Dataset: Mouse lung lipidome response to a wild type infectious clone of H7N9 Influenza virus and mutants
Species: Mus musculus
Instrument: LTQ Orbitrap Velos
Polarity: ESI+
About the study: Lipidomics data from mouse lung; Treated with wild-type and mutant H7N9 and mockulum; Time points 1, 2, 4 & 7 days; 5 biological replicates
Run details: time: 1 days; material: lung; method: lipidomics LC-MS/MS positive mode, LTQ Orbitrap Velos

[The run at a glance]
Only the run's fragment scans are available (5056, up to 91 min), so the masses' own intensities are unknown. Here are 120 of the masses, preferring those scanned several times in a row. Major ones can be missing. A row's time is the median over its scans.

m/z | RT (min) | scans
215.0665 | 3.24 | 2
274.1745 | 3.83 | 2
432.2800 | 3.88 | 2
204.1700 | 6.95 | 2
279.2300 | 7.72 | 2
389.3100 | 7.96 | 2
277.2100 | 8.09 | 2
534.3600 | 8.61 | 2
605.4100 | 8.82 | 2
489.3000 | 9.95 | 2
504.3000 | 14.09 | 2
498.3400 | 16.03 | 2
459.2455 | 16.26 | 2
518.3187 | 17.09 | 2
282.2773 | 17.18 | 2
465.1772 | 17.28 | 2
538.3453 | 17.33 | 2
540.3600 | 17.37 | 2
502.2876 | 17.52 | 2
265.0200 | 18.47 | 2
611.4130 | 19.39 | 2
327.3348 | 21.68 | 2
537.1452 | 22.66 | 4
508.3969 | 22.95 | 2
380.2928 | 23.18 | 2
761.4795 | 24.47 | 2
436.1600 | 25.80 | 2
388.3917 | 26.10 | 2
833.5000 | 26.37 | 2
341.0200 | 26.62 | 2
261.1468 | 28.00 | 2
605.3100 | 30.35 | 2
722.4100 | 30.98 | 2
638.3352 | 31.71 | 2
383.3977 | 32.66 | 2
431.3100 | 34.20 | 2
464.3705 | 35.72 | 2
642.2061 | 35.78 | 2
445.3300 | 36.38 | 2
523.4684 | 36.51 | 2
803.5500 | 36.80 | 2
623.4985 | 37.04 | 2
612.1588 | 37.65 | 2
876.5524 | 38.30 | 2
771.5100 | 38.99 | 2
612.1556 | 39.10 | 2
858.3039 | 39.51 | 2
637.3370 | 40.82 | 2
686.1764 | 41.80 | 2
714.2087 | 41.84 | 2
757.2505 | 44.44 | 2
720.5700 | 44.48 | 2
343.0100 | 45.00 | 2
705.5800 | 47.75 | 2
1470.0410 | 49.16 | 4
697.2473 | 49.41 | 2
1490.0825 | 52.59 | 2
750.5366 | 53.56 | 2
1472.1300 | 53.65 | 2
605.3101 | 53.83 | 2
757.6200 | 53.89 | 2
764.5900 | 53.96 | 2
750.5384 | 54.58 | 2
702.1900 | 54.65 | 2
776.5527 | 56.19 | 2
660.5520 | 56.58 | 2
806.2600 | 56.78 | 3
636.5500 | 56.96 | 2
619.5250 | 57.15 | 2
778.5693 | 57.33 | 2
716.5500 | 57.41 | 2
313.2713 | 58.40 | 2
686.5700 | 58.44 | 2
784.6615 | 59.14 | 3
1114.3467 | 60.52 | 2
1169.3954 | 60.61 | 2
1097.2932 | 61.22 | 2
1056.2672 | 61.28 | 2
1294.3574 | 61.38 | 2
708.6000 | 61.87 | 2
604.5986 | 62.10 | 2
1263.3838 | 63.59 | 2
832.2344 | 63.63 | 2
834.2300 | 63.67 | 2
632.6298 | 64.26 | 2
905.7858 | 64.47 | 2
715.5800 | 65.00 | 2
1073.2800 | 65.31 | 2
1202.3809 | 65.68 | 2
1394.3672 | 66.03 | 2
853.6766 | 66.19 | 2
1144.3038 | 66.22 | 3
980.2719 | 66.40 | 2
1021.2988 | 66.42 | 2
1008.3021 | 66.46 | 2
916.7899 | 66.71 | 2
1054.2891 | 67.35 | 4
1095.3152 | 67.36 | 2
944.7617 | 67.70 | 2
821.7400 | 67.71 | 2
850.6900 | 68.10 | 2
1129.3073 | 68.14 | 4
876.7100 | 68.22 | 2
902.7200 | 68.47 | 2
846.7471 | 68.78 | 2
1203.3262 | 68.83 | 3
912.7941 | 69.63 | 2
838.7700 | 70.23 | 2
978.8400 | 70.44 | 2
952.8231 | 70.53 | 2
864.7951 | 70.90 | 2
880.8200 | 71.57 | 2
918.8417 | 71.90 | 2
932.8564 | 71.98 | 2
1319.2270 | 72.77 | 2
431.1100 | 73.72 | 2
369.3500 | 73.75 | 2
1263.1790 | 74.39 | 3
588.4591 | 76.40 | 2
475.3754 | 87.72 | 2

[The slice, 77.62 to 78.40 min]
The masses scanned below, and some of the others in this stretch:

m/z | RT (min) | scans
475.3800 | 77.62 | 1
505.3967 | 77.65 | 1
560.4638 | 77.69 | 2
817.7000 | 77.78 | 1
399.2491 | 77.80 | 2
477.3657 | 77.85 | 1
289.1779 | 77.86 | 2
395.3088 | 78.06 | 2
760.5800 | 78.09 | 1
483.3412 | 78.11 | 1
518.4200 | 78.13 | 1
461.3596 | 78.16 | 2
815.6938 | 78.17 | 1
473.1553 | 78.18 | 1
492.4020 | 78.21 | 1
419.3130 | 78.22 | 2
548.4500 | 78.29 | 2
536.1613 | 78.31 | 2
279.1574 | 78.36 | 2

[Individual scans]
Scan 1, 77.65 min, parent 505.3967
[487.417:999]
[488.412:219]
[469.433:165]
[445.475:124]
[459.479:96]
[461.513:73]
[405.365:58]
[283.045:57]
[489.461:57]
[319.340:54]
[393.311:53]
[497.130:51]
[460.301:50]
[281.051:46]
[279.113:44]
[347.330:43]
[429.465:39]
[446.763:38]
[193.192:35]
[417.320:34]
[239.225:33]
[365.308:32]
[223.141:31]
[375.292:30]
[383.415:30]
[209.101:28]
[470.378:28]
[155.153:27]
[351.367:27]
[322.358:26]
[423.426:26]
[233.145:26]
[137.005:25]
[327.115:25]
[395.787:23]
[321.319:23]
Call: Best ion formula, uncertain: C30H53N2O4+. This scan alone may not settle the call. Some main peaks are unassigned, so the spectrum may be mixed.

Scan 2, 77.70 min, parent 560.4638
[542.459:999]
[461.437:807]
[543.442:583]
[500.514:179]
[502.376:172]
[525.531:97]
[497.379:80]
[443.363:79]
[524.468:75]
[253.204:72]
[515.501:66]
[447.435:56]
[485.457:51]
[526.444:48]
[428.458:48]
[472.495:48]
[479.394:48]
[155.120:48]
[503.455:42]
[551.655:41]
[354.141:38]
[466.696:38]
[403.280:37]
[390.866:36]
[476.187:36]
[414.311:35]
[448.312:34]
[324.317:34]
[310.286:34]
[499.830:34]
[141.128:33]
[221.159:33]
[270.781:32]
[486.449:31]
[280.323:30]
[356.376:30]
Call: Best ion formula, uncertain: C35H62NO4+. This scan alone may not settle the call.

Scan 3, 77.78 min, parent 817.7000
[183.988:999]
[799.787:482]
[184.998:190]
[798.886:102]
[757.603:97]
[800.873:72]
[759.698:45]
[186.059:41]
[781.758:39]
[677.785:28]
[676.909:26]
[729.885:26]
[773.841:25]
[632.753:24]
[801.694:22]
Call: Best ion formula, uncertain: C47H96N2O6P+. What was isolated is the M+2 isotope of that ion.

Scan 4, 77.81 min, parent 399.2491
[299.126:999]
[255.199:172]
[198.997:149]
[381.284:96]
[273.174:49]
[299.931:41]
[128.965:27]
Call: Composition C18H40O7P+; not identified further. This scan alone may not settle the call.

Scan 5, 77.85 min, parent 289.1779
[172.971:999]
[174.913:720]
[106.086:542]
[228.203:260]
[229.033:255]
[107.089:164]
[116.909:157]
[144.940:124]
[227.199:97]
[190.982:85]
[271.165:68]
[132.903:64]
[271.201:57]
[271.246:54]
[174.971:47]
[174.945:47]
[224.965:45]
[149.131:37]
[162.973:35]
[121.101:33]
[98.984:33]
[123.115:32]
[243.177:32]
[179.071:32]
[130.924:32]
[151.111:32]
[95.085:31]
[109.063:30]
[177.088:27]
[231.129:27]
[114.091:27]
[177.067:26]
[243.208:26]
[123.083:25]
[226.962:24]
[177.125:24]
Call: Best ion formula, uncertain: C18H25O3+. The call may need more than this one scan. Some main peaks are unassigned, so the spectrum may be mixed.

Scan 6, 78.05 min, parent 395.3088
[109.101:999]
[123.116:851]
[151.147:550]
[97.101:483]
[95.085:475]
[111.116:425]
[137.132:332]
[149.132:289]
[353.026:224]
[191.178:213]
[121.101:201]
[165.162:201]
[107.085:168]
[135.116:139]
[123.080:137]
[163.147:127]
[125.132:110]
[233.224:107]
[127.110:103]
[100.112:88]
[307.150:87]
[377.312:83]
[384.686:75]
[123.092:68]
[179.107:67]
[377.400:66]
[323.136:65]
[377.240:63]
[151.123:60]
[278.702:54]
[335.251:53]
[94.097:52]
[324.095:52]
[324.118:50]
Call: Candidate ion formulas, none certain: C19H43N2O6+ 0.11. Low-mass fragments fit 165.162 C12H21+, 163.147 C12H19+, 151.147 C11H19+, 149.132 C11H17+, 137.132 C10H17+, 135.116 C10H15+, 125.132 C9H17+, 123.116 C9H15+, 123.080 C8H11O+, 121.101 C9H13+, 111.116 C8H15+, 109.101 C8H13+, 107.085 C8H11+, 100.112 C6H14N+, 97.101 C7H13+, 95.085 C7H11+.

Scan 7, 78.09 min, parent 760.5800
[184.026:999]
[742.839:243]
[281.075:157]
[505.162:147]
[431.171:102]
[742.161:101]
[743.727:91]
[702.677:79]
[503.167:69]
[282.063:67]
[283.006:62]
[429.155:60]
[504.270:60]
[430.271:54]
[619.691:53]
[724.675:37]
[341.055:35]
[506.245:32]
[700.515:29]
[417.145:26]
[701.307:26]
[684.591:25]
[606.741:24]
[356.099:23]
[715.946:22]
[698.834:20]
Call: Best ion formula, uncertain: C42H83NO8P+. This scan alone may not settle the call. Some main peaks are unassigned, so the spectrum may be mixed.

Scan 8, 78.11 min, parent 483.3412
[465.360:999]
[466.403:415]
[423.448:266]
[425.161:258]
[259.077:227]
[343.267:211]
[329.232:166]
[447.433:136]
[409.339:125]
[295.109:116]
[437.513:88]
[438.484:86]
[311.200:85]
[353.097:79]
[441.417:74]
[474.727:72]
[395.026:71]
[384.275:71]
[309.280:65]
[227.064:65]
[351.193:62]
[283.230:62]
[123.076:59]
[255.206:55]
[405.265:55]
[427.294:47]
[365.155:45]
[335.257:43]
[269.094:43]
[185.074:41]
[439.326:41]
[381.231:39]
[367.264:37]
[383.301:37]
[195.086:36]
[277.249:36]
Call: Best ion formula, uncertain: C29H48NaO4+. This ion alone may not settle the call.

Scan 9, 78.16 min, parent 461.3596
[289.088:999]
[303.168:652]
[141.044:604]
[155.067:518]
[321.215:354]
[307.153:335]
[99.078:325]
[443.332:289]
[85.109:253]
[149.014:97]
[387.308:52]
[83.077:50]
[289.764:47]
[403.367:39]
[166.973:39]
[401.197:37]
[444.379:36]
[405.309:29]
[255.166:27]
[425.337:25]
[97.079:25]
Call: Composition C29H49O4+; not identified further. This scan alone may not settle the call. Some main peaks are unassigned, so the spectrum may be mixed.

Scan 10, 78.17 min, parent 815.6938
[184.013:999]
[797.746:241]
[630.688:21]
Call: Tentatively the lipid SM 42:1;O2 (C47H96N2O6P, [M]+).

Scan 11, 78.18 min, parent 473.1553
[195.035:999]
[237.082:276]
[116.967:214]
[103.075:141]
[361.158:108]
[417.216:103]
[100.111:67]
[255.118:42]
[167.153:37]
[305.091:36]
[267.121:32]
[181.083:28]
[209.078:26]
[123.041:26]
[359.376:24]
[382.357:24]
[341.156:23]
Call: Low-mass fragments fit 103.075 C5H11O2+, 100.111 C6H14N+.

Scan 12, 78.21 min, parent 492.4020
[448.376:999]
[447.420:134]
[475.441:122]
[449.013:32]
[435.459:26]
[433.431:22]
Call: Candidate ion formulas, none certain: C30H54NO4+ 0.34.

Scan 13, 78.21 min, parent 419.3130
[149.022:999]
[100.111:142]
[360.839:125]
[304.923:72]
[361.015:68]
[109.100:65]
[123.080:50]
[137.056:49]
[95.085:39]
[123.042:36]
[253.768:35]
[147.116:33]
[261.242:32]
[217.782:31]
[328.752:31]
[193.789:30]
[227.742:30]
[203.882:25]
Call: Best ion formula, uncertain: C26H43O4+. Class: Benzene and substituted derivatives.
Fragment ions: 109.100: C8H13+ | 123.080: C8H11O+ | 149.022: C8H5O3+

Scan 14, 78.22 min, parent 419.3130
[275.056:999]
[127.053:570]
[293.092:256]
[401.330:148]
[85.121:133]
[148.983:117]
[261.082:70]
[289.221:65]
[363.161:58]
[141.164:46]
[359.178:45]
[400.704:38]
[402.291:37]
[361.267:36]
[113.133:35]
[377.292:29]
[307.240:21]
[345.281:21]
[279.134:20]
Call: Best ion formula, uncertain: C26H43O4+. This scan alone may not settle the call. Some main peaks are unassigned, so the spectrum may be mixed.

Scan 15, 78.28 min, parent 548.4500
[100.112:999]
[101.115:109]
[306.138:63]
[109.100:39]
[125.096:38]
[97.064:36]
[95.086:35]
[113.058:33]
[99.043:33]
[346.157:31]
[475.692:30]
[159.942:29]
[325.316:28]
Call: Candidate ion formulas, none certain: C30H62NO7+ 0.41. Low-mass fragments fit 100.112 C6H14N+.

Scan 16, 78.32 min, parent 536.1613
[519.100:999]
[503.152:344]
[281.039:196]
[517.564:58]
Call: Reads as siloxane background ion. This scan alone may not settle the call.

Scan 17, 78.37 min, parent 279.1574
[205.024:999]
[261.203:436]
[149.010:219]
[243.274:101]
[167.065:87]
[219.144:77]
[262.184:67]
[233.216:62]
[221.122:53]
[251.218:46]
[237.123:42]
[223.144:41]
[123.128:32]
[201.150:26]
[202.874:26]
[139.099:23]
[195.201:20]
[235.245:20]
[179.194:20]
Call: Composition C16H23O4+; not identified further. This scan alone may not settle the call. Some main peaks are unassigned, so the spectrum may be mixed.

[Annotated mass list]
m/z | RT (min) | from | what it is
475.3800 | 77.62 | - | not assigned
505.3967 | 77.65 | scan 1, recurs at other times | tentatively C30H53N2O4+ (the spectrum may be mixed) (perhaps background, or a peak's tail)
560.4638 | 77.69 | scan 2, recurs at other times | tentatively C35H62NO4+ (perhaps background, or a peak's tail)
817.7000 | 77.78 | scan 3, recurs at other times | perhaps an isotope peak of C47H96N2O6P+ (perhaps background, or a peak's tail)
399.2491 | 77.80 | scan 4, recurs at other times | probably C18H40O7P+ (perhaps background, or a peak's tail)
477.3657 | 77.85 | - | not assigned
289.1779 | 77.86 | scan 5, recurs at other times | tentatively C18H25O3+ (the spectrum may be mixed) (perhaps background, or a peak's tail)
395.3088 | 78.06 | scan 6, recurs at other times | not assigned (perhaps background, or a peak's tail)
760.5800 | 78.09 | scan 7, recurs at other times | tentatively C42H83NO8P+ (the spectrum may be mixed) (perhaps background, or a peak's tail)
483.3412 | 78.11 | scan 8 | tentatively C29H48NaO4+
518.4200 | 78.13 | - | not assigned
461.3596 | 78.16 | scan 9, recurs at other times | probably C29H49O4+ (the spectrum may be mixed) (perhaps background, or a peak's tail)
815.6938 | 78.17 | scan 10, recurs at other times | tentatively SM 42:1;O2, C47H96N2O6P [M]+ (perhaps background, or a peak's tail)
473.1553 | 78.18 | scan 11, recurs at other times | not assigned (perhaps background, or a peak's tail)
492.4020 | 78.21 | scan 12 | not assigned
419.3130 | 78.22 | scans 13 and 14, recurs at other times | tentatively C26H43O4+ (perhaps background, or a peak's tail)
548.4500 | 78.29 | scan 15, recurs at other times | not assigned (perhaps background, or a peak's tail)
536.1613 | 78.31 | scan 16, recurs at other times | probably a siloxane background ion (perhaps background, or a peak's tail)
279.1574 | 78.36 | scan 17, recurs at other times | probably C16H23O4+ (the spectrum may be mixed) (perhaps background, or a peak's tail)